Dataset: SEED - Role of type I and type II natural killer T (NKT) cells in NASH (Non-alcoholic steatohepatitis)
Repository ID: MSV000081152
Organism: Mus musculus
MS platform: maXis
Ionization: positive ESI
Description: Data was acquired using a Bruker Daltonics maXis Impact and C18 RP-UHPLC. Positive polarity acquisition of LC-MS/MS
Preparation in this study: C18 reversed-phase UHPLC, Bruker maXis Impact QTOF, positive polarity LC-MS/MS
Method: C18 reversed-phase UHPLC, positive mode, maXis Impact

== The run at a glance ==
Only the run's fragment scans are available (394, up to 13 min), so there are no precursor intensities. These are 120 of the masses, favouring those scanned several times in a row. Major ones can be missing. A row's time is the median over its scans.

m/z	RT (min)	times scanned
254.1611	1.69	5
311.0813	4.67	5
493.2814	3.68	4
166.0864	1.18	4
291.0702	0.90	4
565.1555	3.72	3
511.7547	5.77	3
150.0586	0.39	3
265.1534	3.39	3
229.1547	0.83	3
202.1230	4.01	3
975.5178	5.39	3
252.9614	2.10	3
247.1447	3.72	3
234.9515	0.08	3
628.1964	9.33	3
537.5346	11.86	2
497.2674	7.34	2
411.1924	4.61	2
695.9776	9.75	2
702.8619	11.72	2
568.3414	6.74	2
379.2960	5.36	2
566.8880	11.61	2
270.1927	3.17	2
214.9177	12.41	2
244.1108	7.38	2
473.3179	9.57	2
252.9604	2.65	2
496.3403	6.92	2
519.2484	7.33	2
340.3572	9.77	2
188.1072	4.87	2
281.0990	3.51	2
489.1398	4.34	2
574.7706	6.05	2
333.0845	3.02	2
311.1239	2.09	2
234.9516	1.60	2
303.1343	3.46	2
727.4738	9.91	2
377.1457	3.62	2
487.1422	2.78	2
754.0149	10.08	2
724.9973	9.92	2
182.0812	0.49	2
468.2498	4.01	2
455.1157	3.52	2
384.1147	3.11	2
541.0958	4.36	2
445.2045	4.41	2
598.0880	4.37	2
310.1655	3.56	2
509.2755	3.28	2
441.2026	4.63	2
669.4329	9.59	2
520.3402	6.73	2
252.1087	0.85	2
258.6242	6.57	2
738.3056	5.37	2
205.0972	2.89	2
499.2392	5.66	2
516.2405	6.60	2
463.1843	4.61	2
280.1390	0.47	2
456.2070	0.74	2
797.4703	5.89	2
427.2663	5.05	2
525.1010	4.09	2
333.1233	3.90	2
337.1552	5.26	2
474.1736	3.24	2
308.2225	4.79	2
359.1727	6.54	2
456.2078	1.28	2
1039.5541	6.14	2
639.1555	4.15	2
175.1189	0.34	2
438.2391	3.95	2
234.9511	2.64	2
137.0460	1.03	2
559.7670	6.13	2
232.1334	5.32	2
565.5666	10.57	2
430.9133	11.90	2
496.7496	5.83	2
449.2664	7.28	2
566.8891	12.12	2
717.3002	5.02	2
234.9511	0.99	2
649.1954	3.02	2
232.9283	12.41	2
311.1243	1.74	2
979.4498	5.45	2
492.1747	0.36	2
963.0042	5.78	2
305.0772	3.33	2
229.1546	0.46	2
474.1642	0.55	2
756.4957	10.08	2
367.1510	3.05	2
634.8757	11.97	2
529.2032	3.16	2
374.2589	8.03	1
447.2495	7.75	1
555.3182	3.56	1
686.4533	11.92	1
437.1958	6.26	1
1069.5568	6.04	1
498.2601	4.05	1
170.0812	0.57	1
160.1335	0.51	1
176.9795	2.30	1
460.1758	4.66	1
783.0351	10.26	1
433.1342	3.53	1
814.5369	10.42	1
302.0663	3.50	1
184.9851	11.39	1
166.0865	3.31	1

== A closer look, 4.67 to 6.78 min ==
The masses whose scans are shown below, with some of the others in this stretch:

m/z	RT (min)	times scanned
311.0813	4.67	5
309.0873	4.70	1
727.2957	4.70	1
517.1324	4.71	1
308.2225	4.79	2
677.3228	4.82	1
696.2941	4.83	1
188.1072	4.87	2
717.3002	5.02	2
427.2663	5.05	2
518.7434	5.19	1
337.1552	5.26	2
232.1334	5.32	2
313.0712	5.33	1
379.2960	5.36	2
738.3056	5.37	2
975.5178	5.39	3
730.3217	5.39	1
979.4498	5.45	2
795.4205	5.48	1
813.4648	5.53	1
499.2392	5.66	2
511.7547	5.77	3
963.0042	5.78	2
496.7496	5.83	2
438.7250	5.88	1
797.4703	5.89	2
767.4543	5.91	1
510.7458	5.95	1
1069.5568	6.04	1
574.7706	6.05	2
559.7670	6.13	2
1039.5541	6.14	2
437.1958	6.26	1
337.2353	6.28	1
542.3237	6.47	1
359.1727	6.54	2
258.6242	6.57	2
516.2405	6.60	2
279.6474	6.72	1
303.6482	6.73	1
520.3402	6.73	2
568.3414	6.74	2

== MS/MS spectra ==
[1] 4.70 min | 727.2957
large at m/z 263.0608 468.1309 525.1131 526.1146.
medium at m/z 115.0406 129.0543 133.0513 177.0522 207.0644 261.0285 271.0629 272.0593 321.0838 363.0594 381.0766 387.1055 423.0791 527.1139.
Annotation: Low-mass fragments fit 133.0513 C6H5N4+, 129.0543 C6H9O3+.

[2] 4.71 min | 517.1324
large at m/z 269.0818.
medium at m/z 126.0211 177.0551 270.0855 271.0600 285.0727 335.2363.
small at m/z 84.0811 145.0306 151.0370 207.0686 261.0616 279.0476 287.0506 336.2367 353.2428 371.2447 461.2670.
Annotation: Unassigned.

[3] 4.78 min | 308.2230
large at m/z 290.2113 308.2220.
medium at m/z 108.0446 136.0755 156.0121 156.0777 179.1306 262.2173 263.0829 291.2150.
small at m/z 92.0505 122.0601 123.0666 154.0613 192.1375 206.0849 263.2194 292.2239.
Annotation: Likely formula C18H29NO3 ([M+H]+, ion C18H30NO3+). Estimated probability 0.96.
Peak formulas, by exact mass:
- 308.2220 C18H30NO3+ precursor
- 290.2113 C18H28NO2+ loss of H2O
- 262.2173 C17H28NO+ loss of CH2O2
- 179.1306 C11H17NO+•
- 136.0755 C8H10NO+
- 122.0601 C7H8NO+
- 108.0446 C6H6NO+
- 92.0505 C6H6N+
Ranked candidates for C18H29NO3 [M+H]+:
- CCCCCc1nc(CCCCCCCC(=O)O)ccc1O (in silico): 0.07
- 1-hydroxy-12-(5-hydroxy-6-methylpyridin-2-yl)dodecan-6-one, Cc1nc(CCCCCCC(=O)CCCCCO)ccc1O: 0.04
- something else: 0.89

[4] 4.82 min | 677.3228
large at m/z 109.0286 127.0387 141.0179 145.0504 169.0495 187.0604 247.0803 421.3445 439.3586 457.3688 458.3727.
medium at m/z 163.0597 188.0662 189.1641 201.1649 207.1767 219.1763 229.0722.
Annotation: Low-mass fragments fit 127.0387 C6H7O3+, 109.0286 C6H5O2+.

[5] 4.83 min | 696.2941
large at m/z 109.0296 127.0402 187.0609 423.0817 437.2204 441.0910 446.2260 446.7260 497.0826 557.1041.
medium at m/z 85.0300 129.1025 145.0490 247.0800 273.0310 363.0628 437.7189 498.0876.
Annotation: Low-mass fragments fit 129.1025 C6H13N2O+.

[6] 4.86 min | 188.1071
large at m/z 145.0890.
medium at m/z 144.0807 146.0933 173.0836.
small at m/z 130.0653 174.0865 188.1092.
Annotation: Likely formula C12H13NO ([M+H]+, ion C12H14NO+). Estimated probability 0.96.
Peak formulas, by exact mass:
- 188.1092 C12H14NO+ precursor
- 173.0836 C11H11NO+•
- 145.0890 C10H11N+•
- 144.0807 C10H10N+ loss of C2H4O

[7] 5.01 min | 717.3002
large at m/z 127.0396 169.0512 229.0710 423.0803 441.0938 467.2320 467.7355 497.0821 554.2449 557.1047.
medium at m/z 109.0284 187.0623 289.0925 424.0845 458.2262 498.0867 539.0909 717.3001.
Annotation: Low-mass fragments fit 169.0512 C9H5N4+, 127.0396 C6H7O3+, 109.0284 C6H5O2+.

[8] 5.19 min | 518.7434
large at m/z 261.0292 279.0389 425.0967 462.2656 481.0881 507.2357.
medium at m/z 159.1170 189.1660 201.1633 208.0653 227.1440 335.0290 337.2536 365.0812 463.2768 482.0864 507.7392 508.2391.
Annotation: Low-mass fragments fit 159.1170 C12H15+.

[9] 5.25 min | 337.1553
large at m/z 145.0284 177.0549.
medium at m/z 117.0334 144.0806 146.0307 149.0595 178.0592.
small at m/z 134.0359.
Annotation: Likely COc1cc(C=CC(=O)NCCc2c[nH]c3ccccc23)ccc1O (C20H20N2O3, [M+H]+). Estimated probability 0.75.
Peak formulas, by exact mass:
- 177.0549 C10H9O3+ feruloyl acylium
- 149.0595 C9H9O2+ (*C=Cc1ccc(O)c(OC)c1)
- 145.0284 C9H5O2+
- 144.0806 C10H10N+ (*CCc1c[nH]c2ccccc12)
- 117.0334 C8H5O+
Ranked candidates for C20H20N2O3 [M+H]+:
- COc1cc(C=CC(=O)NCCc2c[nH]c3ccccc23)ccc1O: 0.75
- something else: 0.25

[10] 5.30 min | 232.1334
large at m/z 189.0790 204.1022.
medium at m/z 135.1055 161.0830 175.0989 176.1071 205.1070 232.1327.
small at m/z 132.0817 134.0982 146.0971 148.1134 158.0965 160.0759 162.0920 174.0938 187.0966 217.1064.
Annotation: Likely formula C14H17NO2 ([M+H]+, ion C14H18NO2+). Estimated probability 0.71.
Peak formulas, by exact mass:
- 232.1327 C14H18NO2+ precursor
- 204.1022 C12H14NO2+ loss of C2H4
- 189.0790 C11H11NO2+•
- 176.1071 C11H14NO+ loss of C3H4O
- 175.0989 C11H13NO+•
- 162.0920 C10H12NO+ loss of C4H6O
- 161.0830 C10H11NO+•
- 146.0971 C10H12N+ loss of C4H6O2
Ranked candidates for C14H17NO2 [M+H]+:
- 6-ethoxy-2,2,4-trimethylquinolin-8-one, CCOC1=CC(=O)C2=NC(C)(C)C=C(C)C2=C1: 0.17
- something else: 0.83

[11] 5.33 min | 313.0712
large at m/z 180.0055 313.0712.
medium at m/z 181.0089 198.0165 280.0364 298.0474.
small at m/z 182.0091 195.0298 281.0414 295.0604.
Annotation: Likely formula C17H12O6 ([M+H]+, ion C17H13O6+). Estimated probability 1.00.
Peak formulas, by exact mass:
- 313.0712 C17H13O6+ precursor
- 298.0474 C16H10O6+•
- 198.0165 C8H6O6+•
- 195.0298 C9H7O5+
Ranked candidates for C17H12O6 [M+H]+:
- Betavulgarin, COc1c2c(cc3occ(-c4ccccc4O)c(=O)c13)OCO2: 0.49
- something else: 0.51

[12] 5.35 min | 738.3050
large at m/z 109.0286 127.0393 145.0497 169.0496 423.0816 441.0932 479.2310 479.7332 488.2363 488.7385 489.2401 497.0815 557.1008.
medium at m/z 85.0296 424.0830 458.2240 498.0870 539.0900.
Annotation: Low-mass fragments fit 169.0496 C8H9O4+, 145.0497 C6H9O4+, 127.0393 C6H7O3+, 109.0286 C6H5O2+.

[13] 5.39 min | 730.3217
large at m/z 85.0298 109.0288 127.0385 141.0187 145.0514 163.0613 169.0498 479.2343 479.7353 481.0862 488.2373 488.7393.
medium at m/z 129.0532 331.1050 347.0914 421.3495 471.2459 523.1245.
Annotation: Low-mass fragments fit 169.0498 C8H9O4+, 145.0514 C7H5N4+, 141.0187 C6H5O4+, 109.0288 C6H5O2+.

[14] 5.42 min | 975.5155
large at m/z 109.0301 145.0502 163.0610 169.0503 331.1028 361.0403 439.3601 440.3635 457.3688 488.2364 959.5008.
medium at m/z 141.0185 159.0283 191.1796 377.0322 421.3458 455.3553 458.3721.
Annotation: Composition C48H79O20+; not identified further. Estimated probability 0.94.
Peak formulas, by exact mass:
- 488.2364 C34H32O3+•
- 457.3688 C30H49O3+
- 421.3458 C30H45O+
- 361.0403 C13H13O12+
- 331.1028 C14H19O9+
- 191.1796 C14H23+
- 169.0503 C8H9O4+
- 163.0610 C6H11O5+
- 159.0283 C6H7O5+
- 145.0502 C6H9O4+
- 141.0185 C6H5O4+

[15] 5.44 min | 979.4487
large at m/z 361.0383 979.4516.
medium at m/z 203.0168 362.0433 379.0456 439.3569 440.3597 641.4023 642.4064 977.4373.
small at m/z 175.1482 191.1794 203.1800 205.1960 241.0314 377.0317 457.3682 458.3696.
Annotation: Likely Betavulgaroside III, CC1(C)CCC2(C(=O)OC3OC(CO)C(O)C(O)C3O)CCC3(C)C(=CCC4C5(C)CCC(OC6OC(C(=O)O)C(O)C(OC(OCC(=O)O)C(O)C(=O)O)C6O)C(C)(C)C5CCC43C)C2C1 or a close isomer (C47H72O20, [M+Na]+). Estimated probability 0.76. Class: Prenol lipids.
Peak formulas, by exact mass:
- 979.4516 C47H72NaO20+ precursor
- 641.4023 C36H58NaO8+
- 439.3569 C30H47O2+
- 379.0456 C20H11O8+
- 361.0383 C11H14NaO12+
- 203.0168 C5H8NaO7+
- 191.1794 C14H23+

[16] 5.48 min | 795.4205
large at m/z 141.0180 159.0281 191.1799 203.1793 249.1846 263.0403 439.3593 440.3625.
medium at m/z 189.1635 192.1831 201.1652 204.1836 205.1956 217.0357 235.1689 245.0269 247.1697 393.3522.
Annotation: [M+H]+ of C41H62O15; a weak lead is Betavulgaroside IV, CC1(C)CCC2(C(=O)O)CCC3(C)C(=CCC4C5(C)CCC(OC6OC(C(=O)O)C(O)C(OC(OCC(=O)O)C(O)C(=O)O)C6O)C(C)(C)C5CCC43C)C2C1 or something close to it. Estimated probability 0.69.
Peak formulas, by exact mass:
- 393.3522 C29H45+
- 263.0403 C9H11O9+
- 249.1846 C16H25O2+
- 247.1697 C16H23O2+
- 235.1689 C15H23O2+
- 205.1956 C15H25+
- 203.1793 C15H23+
- 191.1799 C14H23+
- 189.1635 C14H21+
- 159.0281 C6H7O5+
- 141.0180 C6H5O4+

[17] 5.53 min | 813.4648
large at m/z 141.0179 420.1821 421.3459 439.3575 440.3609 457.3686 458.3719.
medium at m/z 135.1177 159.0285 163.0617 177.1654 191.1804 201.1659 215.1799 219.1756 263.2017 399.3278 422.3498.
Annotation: [M+H]+ of C42H68O15; a weak lead is Kudzusaponin SA1, CC1(C)CC2C3=CCC4C5(C)CCC(OC6OC(C(=O)O)C(O)C(O)C6OC6OC(CO)C(O)C(O)C6O)C(C)(CO)C5CCC4(C)C3(C)CCC2(C)C(O)C1O or something close to it. Estimated probability 0.52.
Peak formulas, by exact mass:
- 457.3686 C30H49O3+
- 439.3575 C30H47O2+
- 421.3459 C30H45O+
- 263.2017 C17H27O2+
- 219.1756 C15H23O+
- 215.1799 C16H23+
- 191.1804 C14H23+
- 159.0285 C6H7O5+
- 141.0179 C6H5O4+
- 135.1177 C10H15+
Ranked candidates for C42H68O15 [M+H]+:
- Kudzusaponin SA1, CC1(C)CC2C3=CCC4C5(C)CCC(OC6OC(C(=O)O)C(O)C(O)C6OC6OC(CO)C(O)C(O)C6O)C(C)(CO)C5CCC4(C)C3(C)CCC2(C)C(O)C1O: 0.35
- CC1(CO)CCC2(CO)C(O)CC3(C)C(=CCC4C5(C)CCC(OC6OC(C(=O)O)C(O)C(OC7OC(CO)C(O)C(O)C7O)C6O)C(C)(C)C5CCC43C)C2C1: 0.04
- CC1(CO)CC(O)C2(C)CCC3(C)C(=CCC4C5(C)CCC(OC6OC(C(=O)O)C(O)C(O)C6OC6OC(CO)C(O)C(O)C6O)C(C)(CO)C5CCC43C)C2C1: 0.04
- something else: 0.57

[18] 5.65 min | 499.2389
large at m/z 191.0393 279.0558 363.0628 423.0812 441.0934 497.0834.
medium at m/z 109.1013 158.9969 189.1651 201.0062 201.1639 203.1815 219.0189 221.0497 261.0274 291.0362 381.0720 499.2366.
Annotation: Low-mass fragments fit 109.1013 C8H13+.

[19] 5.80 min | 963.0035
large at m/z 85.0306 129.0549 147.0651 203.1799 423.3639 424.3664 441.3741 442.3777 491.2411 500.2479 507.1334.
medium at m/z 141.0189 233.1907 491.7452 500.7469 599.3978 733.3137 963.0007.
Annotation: Low-mass fragments fit 141.0189 C6H5O4+, 129.0549 C6H9O3+.

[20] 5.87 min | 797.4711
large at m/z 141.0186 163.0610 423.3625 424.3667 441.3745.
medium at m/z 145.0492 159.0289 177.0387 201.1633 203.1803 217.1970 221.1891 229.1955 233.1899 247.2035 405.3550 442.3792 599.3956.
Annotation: [M+H]+ of C42H68O14; a weak lead is Soyasaponin III, CC1(C)CC(O)C2(C)CCC3(C)C(=CCC4C5(C)CCC(OC6OC(C(=O)O)C(O)C(O)C6OC6OC(CO)C(O)C(O)C6O)C(C)(CO)C5CCC43C)C2C1 or something close to it. Estimated probability 0.69. Class: Prenol lipids.
Peak formulas, by exact mass:
- 599.3956 C36H55O7+
- 441.3745 C30H49O2+
- 423.3625 C30H47O+
- 233.1899 C16H25O+
- 229.1955 C17H25+
- 203.1803 C15H23+
- 201.1633 C15H21+
- 177.0387 C6H9O6+
- 163.0610 C6H11O5+
- 159.0289 C6H7O5+
- 145.0492 C6H9O4+
- 141.0186 C6H5O4+

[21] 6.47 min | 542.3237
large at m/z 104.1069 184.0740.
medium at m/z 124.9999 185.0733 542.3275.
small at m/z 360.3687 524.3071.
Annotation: Lipid: LPC 20:5 (C28H48NO7P, [M+H]+).
Peak formulas, by exact mass:
- 542.3275 C28H49NO7P+ precursor
- 184.0740 C5H15NO4P+
- 124.9999 C2H6O4P+
- 104.1069 C5H14NO+

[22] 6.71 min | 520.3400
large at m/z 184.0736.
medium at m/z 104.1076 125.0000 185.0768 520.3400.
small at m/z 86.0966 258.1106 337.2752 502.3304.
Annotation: LPC 18:2, C26H50NO7P, [M+H]+; lysophosphatidylcholine by its class-specific fragments. Double-bond position and branching are not determined.
Peak formulas, by exact mass:
- 520.3400 C26H51NO7P+ precursor
- 184.0736 C5H15NO4P+
- 125.0000 C2H6O4P+
- 104.1076 C5H14NO+
- 86.0966 C5H12N+

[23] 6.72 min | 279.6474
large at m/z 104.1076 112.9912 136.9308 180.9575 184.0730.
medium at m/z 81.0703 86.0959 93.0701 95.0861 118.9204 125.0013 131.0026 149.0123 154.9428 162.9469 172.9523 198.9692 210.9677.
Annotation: No confident match or formula.

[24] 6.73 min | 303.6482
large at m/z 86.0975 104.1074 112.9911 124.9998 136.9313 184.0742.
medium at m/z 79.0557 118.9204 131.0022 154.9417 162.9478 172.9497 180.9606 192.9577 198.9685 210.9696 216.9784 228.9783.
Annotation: Not annotated.

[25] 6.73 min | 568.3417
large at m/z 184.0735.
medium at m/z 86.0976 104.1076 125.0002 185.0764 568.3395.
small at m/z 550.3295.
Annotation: Fragments are those of a lysophosphatidylcholine. Mass fits LPC 22:6, C30H50NO7P, as [M+H]+.
Peak formulas, by exact mass:
- 568.3395 C30H51NO7P+ precursor
- 550.3295 C30H49NO6P+ loss of H2O
- 184.0735 C5H15NO4P+
- 125.0002 C2H6O4P+
- 104.1076 C5H14NO+

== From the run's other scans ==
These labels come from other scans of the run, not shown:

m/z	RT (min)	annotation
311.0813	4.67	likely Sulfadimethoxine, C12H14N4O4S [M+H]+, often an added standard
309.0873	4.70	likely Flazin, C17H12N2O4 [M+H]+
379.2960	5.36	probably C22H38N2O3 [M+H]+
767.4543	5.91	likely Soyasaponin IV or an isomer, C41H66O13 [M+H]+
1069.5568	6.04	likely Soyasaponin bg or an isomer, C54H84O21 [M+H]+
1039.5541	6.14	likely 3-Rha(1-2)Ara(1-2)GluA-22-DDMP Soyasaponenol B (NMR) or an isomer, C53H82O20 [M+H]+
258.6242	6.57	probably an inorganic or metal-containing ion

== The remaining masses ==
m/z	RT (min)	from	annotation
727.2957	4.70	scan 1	unassigned
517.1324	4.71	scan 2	unassigned
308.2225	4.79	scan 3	probably C18H29NO3 [M+H]+
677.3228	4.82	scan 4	unassigned
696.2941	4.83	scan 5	unassigned
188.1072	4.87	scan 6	probably C12H13NO [M+H]+
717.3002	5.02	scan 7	unassigned
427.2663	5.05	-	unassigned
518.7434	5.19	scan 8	unassigned
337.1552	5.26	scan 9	likely COc1cc(C=CC(=O)NCCc2c[nH]c3ccccc23)ccc1O, C20H20N2O3 [M+H]+
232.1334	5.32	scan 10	probably C14H17NO2 [M+H]+
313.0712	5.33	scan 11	probably C17H12O6 [M+H]+
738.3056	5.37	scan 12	unassigned
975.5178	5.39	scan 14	C48H79O20+
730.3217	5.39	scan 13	unassigned
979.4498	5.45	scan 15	likely Betavulgaroside III or an isomer, C47H72O20 [M+Na]+
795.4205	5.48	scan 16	tentatively Betavulgaroside IV or an isomer, C41H62O15 [M+H]+
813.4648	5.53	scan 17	tentatively Kudzusaponin SA1 or an isomer, C42H68O15 [M+H]+
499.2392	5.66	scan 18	unassigned
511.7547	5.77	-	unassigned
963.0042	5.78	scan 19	unassigned
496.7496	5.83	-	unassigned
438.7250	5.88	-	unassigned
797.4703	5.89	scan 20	tentatively Soyasaponin III or an isomer, C42H68O14 [M+H]+
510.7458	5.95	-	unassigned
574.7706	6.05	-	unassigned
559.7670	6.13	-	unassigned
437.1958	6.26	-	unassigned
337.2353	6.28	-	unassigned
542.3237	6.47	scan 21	LPC 20:5, C28H48NO7P [M+H]+
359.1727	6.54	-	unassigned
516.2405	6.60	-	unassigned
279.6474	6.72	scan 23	unassigned
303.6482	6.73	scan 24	unassigned
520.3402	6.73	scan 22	LPC 18:2, C26H50NO7P [M+H]+
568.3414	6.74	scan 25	LPC 22:6, C30H50NO7P [M+H]+